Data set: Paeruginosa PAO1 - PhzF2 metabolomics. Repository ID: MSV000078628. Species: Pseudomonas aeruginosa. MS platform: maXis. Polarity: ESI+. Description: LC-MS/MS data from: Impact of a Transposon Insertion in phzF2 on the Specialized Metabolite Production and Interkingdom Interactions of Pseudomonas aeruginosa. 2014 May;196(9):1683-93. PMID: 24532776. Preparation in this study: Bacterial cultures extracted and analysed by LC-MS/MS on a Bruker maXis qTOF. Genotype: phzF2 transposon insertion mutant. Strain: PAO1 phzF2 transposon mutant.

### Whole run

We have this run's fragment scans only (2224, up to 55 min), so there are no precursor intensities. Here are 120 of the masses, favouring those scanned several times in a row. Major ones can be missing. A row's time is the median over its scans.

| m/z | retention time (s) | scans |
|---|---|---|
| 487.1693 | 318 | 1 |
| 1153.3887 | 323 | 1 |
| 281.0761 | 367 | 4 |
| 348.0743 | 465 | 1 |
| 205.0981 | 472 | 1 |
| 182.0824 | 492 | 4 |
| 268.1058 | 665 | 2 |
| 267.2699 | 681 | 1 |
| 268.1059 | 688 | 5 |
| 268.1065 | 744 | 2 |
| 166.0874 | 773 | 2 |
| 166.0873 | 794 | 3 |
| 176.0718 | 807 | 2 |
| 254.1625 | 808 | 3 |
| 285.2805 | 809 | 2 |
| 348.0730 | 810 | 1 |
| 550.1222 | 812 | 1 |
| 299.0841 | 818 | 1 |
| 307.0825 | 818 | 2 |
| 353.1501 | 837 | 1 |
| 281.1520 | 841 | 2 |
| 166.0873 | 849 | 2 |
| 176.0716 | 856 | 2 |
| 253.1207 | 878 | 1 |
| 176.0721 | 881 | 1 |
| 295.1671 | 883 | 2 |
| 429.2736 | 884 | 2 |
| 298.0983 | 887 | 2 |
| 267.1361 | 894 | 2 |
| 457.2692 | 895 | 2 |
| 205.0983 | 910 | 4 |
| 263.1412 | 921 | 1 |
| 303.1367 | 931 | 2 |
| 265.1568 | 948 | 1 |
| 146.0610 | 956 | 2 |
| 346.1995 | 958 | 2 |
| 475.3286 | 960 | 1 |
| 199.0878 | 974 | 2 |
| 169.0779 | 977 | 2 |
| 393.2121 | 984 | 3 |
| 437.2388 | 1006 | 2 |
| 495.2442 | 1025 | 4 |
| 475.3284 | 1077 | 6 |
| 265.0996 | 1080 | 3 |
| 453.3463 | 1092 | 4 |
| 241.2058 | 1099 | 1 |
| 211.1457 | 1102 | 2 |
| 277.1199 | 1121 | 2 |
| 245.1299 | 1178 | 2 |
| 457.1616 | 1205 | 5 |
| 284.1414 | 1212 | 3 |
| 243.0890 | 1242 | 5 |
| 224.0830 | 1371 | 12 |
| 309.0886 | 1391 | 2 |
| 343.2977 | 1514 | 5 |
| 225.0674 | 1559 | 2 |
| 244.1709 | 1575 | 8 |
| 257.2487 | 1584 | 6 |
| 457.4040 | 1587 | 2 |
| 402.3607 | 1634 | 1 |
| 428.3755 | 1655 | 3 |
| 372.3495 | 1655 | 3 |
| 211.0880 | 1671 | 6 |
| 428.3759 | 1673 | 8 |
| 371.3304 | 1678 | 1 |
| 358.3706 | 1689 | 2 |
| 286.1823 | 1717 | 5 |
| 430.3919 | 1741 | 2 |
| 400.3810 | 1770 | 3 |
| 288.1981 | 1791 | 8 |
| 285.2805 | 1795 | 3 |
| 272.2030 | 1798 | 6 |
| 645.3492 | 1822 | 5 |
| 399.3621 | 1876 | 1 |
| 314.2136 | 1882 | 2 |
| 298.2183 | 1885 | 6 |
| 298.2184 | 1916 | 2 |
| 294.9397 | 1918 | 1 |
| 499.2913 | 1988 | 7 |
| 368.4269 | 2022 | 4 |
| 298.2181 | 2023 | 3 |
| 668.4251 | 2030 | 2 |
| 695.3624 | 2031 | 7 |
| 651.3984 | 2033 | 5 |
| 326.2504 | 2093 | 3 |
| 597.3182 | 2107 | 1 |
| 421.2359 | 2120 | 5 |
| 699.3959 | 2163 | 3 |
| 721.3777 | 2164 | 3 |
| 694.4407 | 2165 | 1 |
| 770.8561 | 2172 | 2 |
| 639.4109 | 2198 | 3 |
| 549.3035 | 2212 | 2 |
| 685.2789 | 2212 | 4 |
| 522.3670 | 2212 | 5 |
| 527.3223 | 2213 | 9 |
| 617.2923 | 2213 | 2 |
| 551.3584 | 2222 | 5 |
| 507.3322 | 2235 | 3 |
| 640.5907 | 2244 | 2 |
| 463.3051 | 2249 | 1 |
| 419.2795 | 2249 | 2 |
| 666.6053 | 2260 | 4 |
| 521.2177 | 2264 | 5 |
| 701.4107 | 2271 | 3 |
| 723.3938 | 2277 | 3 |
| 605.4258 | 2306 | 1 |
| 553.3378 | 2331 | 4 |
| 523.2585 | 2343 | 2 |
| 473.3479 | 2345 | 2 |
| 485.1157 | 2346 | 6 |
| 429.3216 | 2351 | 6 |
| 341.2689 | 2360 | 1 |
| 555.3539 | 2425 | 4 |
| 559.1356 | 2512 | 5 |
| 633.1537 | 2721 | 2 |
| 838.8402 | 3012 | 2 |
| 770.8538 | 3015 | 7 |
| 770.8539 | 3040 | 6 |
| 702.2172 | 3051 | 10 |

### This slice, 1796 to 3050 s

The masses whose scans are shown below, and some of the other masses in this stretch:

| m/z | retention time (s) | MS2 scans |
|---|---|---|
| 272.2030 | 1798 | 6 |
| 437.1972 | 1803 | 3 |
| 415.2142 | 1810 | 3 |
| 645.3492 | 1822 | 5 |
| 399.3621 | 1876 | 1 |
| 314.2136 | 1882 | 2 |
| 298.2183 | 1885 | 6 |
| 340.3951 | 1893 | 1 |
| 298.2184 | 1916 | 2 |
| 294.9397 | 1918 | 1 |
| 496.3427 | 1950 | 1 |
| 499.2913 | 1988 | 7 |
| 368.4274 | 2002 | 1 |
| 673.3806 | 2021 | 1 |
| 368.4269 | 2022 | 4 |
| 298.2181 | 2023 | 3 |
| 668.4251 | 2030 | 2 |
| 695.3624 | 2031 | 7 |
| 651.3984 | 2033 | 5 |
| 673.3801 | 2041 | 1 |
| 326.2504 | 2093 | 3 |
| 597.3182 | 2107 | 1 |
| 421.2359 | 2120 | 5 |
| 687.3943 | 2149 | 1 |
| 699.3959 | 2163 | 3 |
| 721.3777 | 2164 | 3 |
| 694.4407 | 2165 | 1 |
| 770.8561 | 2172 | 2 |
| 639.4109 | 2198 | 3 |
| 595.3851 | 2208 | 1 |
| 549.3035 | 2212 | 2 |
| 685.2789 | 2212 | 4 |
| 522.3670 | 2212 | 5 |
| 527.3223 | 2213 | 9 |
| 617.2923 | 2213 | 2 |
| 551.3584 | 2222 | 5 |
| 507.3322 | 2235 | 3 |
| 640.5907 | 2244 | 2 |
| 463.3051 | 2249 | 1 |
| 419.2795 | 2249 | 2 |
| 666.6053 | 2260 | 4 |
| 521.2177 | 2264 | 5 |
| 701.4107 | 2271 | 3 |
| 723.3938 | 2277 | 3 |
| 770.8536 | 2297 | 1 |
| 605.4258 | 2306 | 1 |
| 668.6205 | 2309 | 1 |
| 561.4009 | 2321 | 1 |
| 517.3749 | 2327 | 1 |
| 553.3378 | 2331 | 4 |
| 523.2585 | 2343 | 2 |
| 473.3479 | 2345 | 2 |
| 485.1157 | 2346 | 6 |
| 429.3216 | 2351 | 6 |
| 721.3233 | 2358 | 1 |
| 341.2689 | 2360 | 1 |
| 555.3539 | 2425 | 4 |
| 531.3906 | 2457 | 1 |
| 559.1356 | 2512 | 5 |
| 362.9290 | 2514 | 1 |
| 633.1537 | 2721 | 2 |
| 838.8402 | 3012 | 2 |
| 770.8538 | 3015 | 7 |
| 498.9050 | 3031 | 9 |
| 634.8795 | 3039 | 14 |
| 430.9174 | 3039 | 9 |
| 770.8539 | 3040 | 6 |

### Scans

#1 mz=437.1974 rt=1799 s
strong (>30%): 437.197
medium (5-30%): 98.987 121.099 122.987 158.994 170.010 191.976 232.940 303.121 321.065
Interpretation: Ion formula probably C24H30NaO6+. This ion alone may not settle the call.

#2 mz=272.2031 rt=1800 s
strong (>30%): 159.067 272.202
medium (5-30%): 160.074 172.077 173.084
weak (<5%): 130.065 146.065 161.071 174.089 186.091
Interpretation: Tentatively 2-Nonylquinolin-4(1h)-One, CCCCCCCCCc1cc(=O)c2ccccc2[nH]1 (C18H25NO, [M+H]+).
Structure candidates for C18H25NO [M+H]+, most likely first:
  2-Nonylquinolin-4(1h)-One, CCCCCCCCCc1cc(=O)c2ccccc2[nH]1: 0.61
  3-methyl-2-octyl-1H-quinolin-4-one, CCCCCCCCc1[nH]c2ccccc2c(=O)c1C: 0.04
  other: 0.35
Assigned peaks:
  130.065 C9H8N+
  172.077 C11H10NO+
  186.091 C12H12NO+ (loss of C6H14)
  272.202 C18H26NO+ (precursor)

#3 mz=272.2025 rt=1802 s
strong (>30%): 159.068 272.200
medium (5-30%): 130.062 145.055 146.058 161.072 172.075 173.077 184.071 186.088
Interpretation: Ion C18H26NO+, likely [M+H]+ of C18H25NO; structure open.

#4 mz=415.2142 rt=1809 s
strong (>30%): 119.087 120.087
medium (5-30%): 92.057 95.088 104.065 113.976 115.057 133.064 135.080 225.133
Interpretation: Ion formula probably C24H31O6+. This scan alone may not settle the call.
Structure candidates for C24H30O6 [M+H]+, most likely first:
  Austinoneol, C=C1C2(C)CC3=C(C)C4(C=CC(=O)OC4(C)C)CCC3(C)C1(C(=O)OC)C(=O)C2O: 0.08
  CCc1ccc(C2OC3COC(c4ccc(CC)cc4)OC3C(C(O)CO)O2)cc1: 0.05
  Dimethyldibenzylidene sorbitol, Cc1ccc(C2OC3COC(c4ccc(C)c(C)c4)OC3C(C(O)CO)O2)cc1C: 0.04
  other: 0.83
Assigned peaks:
  119.087 C9H11+
  133.064 C9H9O+
  135.080 C9H11O+
  225.133 C9H21O6+

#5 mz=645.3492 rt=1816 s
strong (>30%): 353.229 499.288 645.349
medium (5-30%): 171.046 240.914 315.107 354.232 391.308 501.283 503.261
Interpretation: Ion C30H54NaO13+, likely [M+Na]+ of C30H54O13; structure open. This scan alone may not settle the call.
Structure candidates for C30H54O13 [M+Na]+, most likely first:
  CCCCCCCC(CC(=O)O)OC(=O)CC(CCCCC)OC1OC(C)C(O)C(O)C1OC1OC(C)C(O)C(O)C1O: 0.28
  CCCCCCCC(CC(=O)OC(CCCCC)CC(=O)O)OC1OC(C)C(O)C(O)C1OC1OC(C)C(O)C(O)C1O: 0.03
  other: 0.69
Assigned peaks:
  391.308 C21H43O6+
  499.288 C24H44NaO9+
  503.261 C28H39O8+
  645.349 C30H54NaO13+ (precursor)

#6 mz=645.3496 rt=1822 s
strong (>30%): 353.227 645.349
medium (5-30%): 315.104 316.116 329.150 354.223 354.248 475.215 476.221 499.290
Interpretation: Ion formula probably C30H54NaO13+.
Structure candidates for C30H54O13 [M+Na]+, most likely first:
  CCCCCCCC(CC(=O)O)OC(=O)CC(CCCCC)OC1OC(C)C(O)C(O)C1OC1OC(C)C(O)C(O)C1O: 0.14
  CCCCCCCC(CC(=O)OC(CCCCC)CC(=O)O)OC1OC(C)C(O)C(O)C1OC1OC(C)C(O)C(O)C1O: 0.04
  other: 0.82

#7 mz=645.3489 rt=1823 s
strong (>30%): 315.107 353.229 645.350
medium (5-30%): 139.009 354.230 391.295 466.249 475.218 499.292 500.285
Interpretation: Ion formula probably C30H54NaO13+. This scan alone may not settle the call.

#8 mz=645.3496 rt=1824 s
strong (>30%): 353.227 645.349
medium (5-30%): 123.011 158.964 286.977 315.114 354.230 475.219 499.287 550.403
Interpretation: Ion formula probably C30H54NaO13+.
Assigned peaks:
  499.287 C24H44NaO9+
  645.349 C30H54NaO13+ (precursor)

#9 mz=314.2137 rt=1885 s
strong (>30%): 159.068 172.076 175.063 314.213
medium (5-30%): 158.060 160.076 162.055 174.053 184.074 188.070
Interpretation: Level 3: related to the [M+H]+ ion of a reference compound, CCCCCC=CCc1c(C)c(O)c2ccccc2[n+]1[O-], with +C2H4 (+28.0313 Da). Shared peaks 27, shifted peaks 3. That gives C20H27NO2 ([M+H]+). Treat the relationship as a lead only.
Assigned peaks:
  158.060 C10H8NO+
  160.076 C10H10NO+
  162.055 C9H8NO2+
  172.076 C11H10NO+
  188.070 C11H10NO2+
  314.213 C20H28NO2+ (precursor)

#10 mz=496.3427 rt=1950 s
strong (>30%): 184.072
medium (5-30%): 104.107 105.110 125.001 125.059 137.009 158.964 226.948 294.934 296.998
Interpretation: lysophosphatidylcholine; LPC 16:0; C24H50NO7P; [M+H]+. Branching and the place of the chain on the backbone are not determined.
Assigned peaks:
  104.107 C5H14NO+
  125.001 C2H6O4P+
  125.059 C7H9O2+
  184.072 C5H15NO4P+

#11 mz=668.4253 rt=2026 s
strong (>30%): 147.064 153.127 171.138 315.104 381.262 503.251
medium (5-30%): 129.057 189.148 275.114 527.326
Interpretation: Ion formula C32H62NO13+; adduct and structure open.
Assigned peaks:
  147.064 C6H11O4+
  153.127 C10H17O+
  171.138 C10H19O2+
  189.148 C10H21O3+
  275.114 C12H19O7+

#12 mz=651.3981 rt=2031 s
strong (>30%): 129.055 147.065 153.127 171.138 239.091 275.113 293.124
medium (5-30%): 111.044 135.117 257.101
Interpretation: Ion C32H59O13+, likely [M+H]+ of C32H58O13; structure open. Likely class: Fatty Acyls.
Structure candidates for C32H58O13 [M+H]+, most likely first:
  Rha-Rha-C10-C10, CCCCCCCC(CC(=O)O)OC(=O)CC(CCCCCCC)OC1OC(C)C(O)C(O)C1OC1OC(C)C(O)C(O)C1O: 0.49
  CCCCCCCC(CC(=O)O)OC(=O)CC(CCCCCCC)OC1OC(C)C(O)C(OC2OC(C)C(O)C(O)C2O)C1O: 0.08
  other: 0.43
Assigned peaks:
  111.044 C6H7O2+
  129.055 C6H9O3+
  135.117 C10H15+
  147.065 C6H11O4+
  153.127 C10H17O+
  171.138 C10H19O2+
  239.091 C12H15O5+
  257.101 C12H17O6+
  275.113 C12H19O7+
  293.124 C12H21O8+

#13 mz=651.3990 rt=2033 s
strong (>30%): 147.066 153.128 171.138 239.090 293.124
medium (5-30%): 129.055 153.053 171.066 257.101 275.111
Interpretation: Ion C32H59O13+, likely [M+H]+ of C32H58O13; structure open. Likely class: Fatty Acyls.
Structure candidates for C32H58O13 [M+H]+, most likely first:
  Rha-Rha-C10-C10, CCCCCCCC(CC(=O)O)OC(=O)CC(CCCCCCC)OC1OC(C)C(O)C(O)C1OC1OC(C)C(O)C(O)C1O: 0.49
  CCCCCCCC(CC(=O)O)OC(=O)CC(CCCCCCC)OC1OC(C)C(O)C(OC2OC(C)C(O)C(O)C2O)C1O: 0.08
  other: 0.43
Assigned peaks:
  129.055 C6H9O3+
  147.066 C6H11O4+
  153.128 C10H17O+
  171.066 C8H11O4+
  171.138 C10H19O2+
  239.090 C12H15O5+
  257.101 C12H17O6+
  275.111 C12H19O7+
  293.124 C12H21O8+

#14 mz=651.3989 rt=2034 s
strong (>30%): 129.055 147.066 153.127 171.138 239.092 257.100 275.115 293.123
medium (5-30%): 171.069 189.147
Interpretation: Ion C32H59O13+, likely [M+H]+ of C32H58O13; structure open. Likely class: Fatty Acyls.
Structure candidates for C32H58O13 [M+H]+, most likely first:
  Rha-Rha-C10-C10, CCCCCCCC(CC(=O)O)OC(=O)CC(CCCCCCC)OC1OC(C)C(O)C(O)C1OC1OC(C)C(O)C(O)C1O: 0.49
  CCCCCCCC(CC(=O)O)OC(=O)CC(CCCCCCC)OC1OC(C)C(O)C(OC2OC(C)C(O)C(O)C2O)C1O: 0.08
  other: 0.43
Assigned peaks:
  129.055 C6H9O3+
  147.066 C6H11O4+
  153.127 C10H17O+
  171.138 C10H19O2+
  189.147 C10H21O3+
  239.092 C12H15O5+
  257.100 C12H17O6+
  275.115 C12H19O7+
  293.123 C12H21O8+

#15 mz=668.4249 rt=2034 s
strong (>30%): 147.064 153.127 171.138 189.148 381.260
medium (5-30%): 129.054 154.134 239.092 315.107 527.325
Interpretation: Comes out with scan 12, and together they fit one molecule, C32H58O13, as [M+H]+ there and [M+NH4]+ here. The ion is then C32H62NO13+.
Structure candidates for C32H58O13 [M+NH4]+, most likely first:
  Rha-Rha-C10-C10, CCCCCCCC(CC(=O)O)OC(=O)CC(CCCCCCC)OC1OC(C)C(O)C(O)C1OC1OC(C)C(O)C(O)C1O: 0.47
  CCCCCCCC(CC(=O)O)OC(=O)CC(CCCCCCC)OC1OC(C)C(O)C(OC2OC(C)C(O)C(O)C2O)C1O: 0.12
  other: 0.41
Assigned peaks:
  129.054 C6H9O3+
  147.064 C6H11O4+
  153.127 C10H17O+
  171.138 C10H19O2+
  189.148 C10H21O3+
  239.092 C12H15O5+
  315.107 C14H19O8+

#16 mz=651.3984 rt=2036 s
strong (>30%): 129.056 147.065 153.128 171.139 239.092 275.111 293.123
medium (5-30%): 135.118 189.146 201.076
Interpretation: Ion C32H59O13+, likely [M+H]+ of C32H58O13; structure open. Likely class: Fatty Acyls.
Structure candidates for C32H58O13 [M+H]+, most likely first:
  Rha-Rha-C10-C10, CCCCCCCC(CC(=O)O)OC(=O)CC(CCCCCCC)OC1OC(C)C(O)C(O)C1OC1OC(C)C(O)C(O)C1O: 0.49
  CCCCCCCC(CC(=O)O)OC(=O)CC(CCCCCCC)OC1OC(C)C(O)C(OC2OC(C)C(O)C(O)C2O)C1O: 0.08
  other: 0.43
Assigned peaks:
  129.056 C6H9O3+
  135.118 C10H15+
  147.065 C6H11O4+
  153.128 C10H17O+
  171.139 C10H19O2+
  201.076 C9H13O5+
  239.092 C12H15O5+
  275.111 C12H19O7+
  293.123 C12H21O8+

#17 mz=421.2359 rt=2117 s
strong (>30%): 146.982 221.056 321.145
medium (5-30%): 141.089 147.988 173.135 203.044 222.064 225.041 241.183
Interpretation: Ion C18H39NaO7P+, likely [M+Na]+ of C18H39O7P; structure open. Likely class: Organic phosphoric acids and derivatives.
Structure candidates for C18H39O7P [M+Na]+, most likely first:
  Tri(butoxyethyl)phosphate, CCCCOCCOP(=O)(OCCOCCCC)OCCOCCCC: 0.16
  other: 0.84
Assigned peaks:
  141.089 C6H14NaO2+
  146.982 C2H5NaO4P+
  203.044 C6H13NaO4P+
  321.145 C12H27NaO6P+

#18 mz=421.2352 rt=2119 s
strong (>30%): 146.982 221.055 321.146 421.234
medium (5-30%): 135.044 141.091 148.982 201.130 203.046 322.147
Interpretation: Ion C18H39NaO7P+, likely [M+Na]+ of C18H39O7P; structure open. Likely class: Organic phosphoric acids and derivatives.
Structure candidates for C18H39O7P [M+Na]+, most likely first:
  Tri(butoxyethyl)phosphate, CCCCOCCOP(=O)(OCCOCCCC)OCCOCCCC: 0.16
  other: 0.84
Assigned peaks:
  135.044 C8H7O2+
  141.091 C8H13O2+
  146.982 C2H5NaO4P+
  221.055 C6H15NaO5P+
  321.146 C12H27NaO6P+
  421.234 C18H39NaO7P+ (precursor)

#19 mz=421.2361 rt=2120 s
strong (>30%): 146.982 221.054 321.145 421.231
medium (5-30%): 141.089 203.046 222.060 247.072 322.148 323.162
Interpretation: Ion C18H39NaO7P+, likely [M+Na]+ of C18H39O7P; structure open. Likely class: Organic phosphoric acids and derivatives.
Structure candidates for C18H39O7P [M+Na]+, most likely first:
  Tri(butoxyethyl)phosphate, CCCCOCCOP(=O)(OCCOCCCC)OCCOCCCC: 0.16
  other: 0.84
Assigned peaks:
  141.089 C6H14NaO2+
  146.982 C2H5NaO4P+
  221.054 C6H15NaO5P+
  247.072 C8H17NaO5P+
  321.145 C12H27NaO6P+
  421.231 C18H39NaO7P+ (precursor)

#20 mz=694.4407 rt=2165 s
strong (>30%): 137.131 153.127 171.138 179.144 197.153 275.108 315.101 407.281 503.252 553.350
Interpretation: Ion formula C34H64NO13+; adduct and structure open. Likely class: Fatty Acyls. This ion alone may not settle the call.
Assigned peaks:
  137.131 C10H17+
  153.127 C10H17O+
  171.138 C10H19O2+
  179.144 C12H19O+
  197.153 C12H21O2+
  275.108 C19H15O2+
  315.101 C21H15O3+

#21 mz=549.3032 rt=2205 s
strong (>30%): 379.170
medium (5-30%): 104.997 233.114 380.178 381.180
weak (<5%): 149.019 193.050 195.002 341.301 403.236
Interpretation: Tentative formulas, best first: C29H45N2O6S+, score 0.15.

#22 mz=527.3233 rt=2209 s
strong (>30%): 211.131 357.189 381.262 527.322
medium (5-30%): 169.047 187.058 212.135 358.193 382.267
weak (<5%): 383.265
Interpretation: [M+Na]+ of C26H48O9; probably Rha-C10-C10, CCCCCCCC(CC(=O)O)OC(=O)CC(CCCCCCC)OC1OC(C)C(O)C(O)C1O or a near isomer. Likely class: Fatty Acyls.
Assigned peaks:
  169.047 C6H10NaO4+
  187.058 C6H12NaO5+
  381.262 C20H38NaO5+
  527.322 C26H48NaO9+ (precursor)

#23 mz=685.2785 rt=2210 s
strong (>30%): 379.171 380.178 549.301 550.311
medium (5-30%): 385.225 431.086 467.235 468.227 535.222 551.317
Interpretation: Not annotated.

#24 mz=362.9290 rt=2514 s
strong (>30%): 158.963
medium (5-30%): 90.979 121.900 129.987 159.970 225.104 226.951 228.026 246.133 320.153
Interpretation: Likely salt cluster ion.

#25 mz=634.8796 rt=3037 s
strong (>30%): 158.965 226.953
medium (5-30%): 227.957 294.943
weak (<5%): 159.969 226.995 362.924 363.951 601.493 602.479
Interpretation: Likely salt cluster ion.

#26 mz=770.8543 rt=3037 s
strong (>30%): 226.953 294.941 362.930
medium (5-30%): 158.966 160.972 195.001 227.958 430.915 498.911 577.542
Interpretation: Likely salt cluster ion. This scan alone may not settle the call.

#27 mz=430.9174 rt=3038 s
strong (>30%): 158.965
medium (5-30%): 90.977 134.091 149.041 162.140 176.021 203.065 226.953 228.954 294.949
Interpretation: Likely salt cluster ion. This scan alone may not settle the call.

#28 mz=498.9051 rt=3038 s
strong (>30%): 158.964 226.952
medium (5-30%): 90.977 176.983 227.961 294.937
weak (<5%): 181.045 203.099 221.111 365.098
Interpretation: Likely salt cluster ion.

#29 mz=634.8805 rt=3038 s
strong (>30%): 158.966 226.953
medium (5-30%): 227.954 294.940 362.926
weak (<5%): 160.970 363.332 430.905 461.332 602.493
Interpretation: Likely salt cluster ion.

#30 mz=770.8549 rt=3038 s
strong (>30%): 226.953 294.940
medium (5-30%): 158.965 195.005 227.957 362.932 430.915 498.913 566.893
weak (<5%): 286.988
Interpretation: Likely salt cluster ion. This scan alone may not settle the call.

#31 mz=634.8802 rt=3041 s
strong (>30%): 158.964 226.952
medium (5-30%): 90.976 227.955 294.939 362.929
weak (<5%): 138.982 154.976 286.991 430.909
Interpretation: Likely salt cluster ion.

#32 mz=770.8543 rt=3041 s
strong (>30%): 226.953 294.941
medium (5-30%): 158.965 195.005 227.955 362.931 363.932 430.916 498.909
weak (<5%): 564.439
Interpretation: Likely salt cluster ion. This scan alone may not settle the call.

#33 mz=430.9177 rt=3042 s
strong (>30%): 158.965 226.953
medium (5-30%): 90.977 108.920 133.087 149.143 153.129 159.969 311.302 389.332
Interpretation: Likely salt cluster ion. This scan alone may not settle the call.

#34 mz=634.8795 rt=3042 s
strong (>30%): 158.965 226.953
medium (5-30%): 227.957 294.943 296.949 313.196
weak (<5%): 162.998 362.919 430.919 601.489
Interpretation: Likely salt cluster ion.

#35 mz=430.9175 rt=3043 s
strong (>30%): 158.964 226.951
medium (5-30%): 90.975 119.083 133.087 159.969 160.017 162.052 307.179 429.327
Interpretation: Likely salt cluster ion. This scan alone may not settle the call.

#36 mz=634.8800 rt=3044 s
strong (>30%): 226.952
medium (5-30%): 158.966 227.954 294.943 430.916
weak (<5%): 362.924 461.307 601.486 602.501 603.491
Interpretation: Likely salt cluster ion.

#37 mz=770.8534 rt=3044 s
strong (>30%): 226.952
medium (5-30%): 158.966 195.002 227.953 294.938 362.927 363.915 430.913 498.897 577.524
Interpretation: Likely salt cluster ion. This scan alone may not settle the call.

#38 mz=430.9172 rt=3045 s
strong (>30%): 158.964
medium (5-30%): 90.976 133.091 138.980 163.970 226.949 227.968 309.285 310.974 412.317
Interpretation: Likely salt cluster ion. This scan alone may not settle the call.

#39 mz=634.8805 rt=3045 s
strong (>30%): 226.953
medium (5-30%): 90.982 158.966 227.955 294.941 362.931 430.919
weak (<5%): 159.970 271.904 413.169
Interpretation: Likely salt cluster ion.

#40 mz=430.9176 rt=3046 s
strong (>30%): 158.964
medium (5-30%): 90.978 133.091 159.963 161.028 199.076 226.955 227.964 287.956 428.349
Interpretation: Likely salt cluster ion. This scan alone may not settle the call.

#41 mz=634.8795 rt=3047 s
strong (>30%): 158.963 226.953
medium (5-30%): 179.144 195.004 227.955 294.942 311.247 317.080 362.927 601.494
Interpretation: Likely salt cluster ion. This scan alone may not settle the call.

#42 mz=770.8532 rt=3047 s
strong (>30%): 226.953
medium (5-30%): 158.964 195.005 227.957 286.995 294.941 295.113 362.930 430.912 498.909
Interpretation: Likely salt cluster ion. This scan alone may not settle the call.

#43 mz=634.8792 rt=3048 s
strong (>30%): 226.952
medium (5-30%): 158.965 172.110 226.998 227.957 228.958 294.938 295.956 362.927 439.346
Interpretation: Likely salt cluster ion. This scan alone may not settle the call.

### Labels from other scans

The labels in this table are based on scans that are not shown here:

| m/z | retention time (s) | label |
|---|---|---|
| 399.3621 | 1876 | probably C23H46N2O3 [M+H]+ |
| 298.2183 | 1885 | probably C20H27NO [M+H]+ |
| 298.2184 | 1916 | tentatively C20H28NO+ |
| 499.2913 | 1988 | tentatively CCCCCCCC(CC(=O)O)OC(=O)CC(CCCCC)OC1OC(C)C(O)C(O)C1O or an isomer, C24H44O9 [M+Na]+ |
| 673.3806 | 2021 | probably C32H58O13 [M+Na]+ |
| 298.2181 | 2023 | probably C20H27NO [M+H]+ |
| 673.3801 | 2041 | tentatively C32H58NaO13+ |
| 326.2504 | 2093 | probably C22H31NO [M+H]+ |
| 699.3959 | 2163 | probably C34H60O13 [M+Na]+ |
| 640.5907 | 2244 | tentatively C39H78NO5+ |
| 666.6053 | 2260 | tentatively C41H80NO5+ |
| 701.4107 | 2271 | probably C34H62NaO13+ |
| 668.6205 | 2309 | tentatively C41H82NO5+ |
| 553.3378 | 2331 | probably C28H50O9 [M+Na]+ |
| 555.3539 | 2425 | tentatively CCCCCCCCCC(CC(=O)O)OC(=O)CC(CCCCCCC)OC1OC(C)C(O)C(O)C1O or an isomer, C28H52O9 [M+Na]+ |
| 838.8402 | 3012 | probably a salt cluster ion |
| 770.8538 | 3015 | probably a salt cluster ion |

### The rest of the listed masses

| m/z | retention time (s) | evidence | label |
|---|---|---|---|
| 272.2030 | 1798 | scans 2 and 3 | tentatively 2-Nonylquinolin-4(1h)-One, C18H25NO [M+H]+ |
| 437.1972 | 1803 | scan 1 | tentatively C24H30NaO6+ |
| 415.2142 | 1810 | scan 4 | tentatively C24H31O6+ |
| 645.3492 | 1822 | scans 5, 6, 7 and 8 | probably C30H54O13 [M+Na]+ |
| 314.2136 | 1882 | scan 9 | probably C20H27NO2 [M+H]+ |
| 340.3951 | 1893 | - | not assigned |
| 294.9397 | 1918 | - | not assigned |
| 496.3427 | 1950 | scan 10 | LPC 16:0, C24H50NO7P [M+H]+ |
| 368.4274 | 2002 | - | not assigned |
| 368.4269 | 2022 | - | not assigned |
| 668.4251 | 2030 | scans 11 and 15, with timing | probably [M+NH4]+ of the molecule that gives 651.3984 (C32H58O13) |
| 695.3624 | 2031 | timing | probably [M+2Na-H]+ of the molecule that gives 651.3984 (C32H58O13) |
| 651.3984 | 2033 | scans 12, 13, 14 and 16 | probably C32H58O13 [M+H]+ |
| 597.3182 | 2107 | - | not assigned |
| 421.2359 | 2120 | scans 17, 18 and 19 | probably C18H39O7P [M+Na]+ |
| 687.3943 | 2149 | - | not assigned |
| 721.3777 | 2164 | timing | probably [M+2Na-H]+ of the molecule that gives 699.3959 (C34H60O13) |
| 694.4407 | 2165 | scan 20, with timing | probably [M+NH4]+ of the molecule that gives 699.3959 (C34H60O13) |
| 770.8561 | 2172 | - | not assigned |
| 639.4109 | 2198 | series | probably an ethoxylated polymer, one of a series with steps of C2H4O |
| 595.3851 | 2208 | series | probably an ethoxylated polymer, one of a series with steps of C2H4O |
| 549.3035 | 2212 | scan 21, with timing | probably [M+2Na-H]+ of the molecule that gives 527.3223 (likely Rha-C10-C10 or an isomer) |
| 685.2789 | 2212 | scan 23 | not assigned |
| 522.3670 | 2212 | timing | probably [M+NH4]+ of the molecule that gives 527.3223 (likely Rha-C10-C10 or an isomer) |
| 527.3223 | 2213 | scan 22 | likely Rha-C10-C10 or an isomer, C26H48O9 [M+Na]+ |
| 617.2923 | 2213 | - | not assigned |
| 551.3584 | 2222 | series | probably an ethoxylated polymer, one of a series with steps of C2H4O |
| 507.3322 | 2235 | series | probably an ethoxylated polymer, one of a series with steps of C2H4O |
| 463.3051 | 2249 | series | probably an ethoxylated polymer, one of a series with steps of C2H4O |
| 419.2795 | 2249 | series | probably an ethoxylated polymer, one of a series with steps of C2H4O |
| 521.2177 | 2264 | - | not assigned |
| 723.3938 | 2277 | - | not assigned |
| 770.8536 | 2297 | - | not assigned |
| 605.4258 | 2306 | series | probably an ethoxylated polymer, one of a series with steps of C2H4O |
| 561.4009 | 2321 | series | probably an ethoxylated polymer, one of a series with steps of C2H4O |
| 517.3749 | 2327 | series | probably an ethoxylated polymer, one of a series with steps of C2H4O |
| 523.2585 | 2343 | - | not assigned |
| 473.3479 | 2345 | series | probably an ethoxylated polymer, one of a series with steps of C2H4O |
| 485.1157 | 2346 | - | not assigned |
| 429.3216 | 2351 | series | probably an ethoxylated polymer, one of a series with steps of C2H4O |
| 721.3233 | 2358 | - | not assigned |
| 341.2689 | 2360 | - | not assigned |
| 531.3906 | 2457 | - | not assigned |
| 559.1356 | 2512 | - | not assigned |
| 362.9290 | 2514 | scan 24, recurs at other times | probably a salt cluster ion (perhaps background, or a peak's tail) |
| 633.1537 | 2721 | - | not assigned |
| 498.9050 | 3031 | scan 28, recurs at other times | probably a salt cluster ion (perhaps background, or a peak's tail) |
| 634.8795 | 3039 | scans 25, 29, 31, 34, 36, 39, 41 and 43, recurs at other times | probably a salt cluster ion (perhaps background, or a peak's tail) |
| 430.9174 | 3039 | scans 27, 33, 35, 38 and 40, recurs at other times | probably a salt cluster ion (perhaps background, or a peak's tail) |
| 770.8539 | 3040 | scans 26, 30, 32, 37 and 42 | probably a salt cluster ion |

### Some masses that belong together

- At 2033 s, 3 masses probably come from one molecule, C32H58O13: 651.3984 [M+H]+, 668.4251 [M+NH4]+ and 695.3624 [M+2Na-H]+.
- At 2163 s, 3 masses probably come from one molecule, C34H60O13: 699.3959 [M+Na]+, 694.4407 [M+NH4]+ and 721.3777 [M+2Na-H]+.
- At 2213 s, 3 masses probably come from one molecule, likely Rha-C10-C10 or an isomer (C26H48O9): 527.3223 [M+Na]+, 522.3670 [M+NH4]+ and 549.3035 [M+2Na-H]+.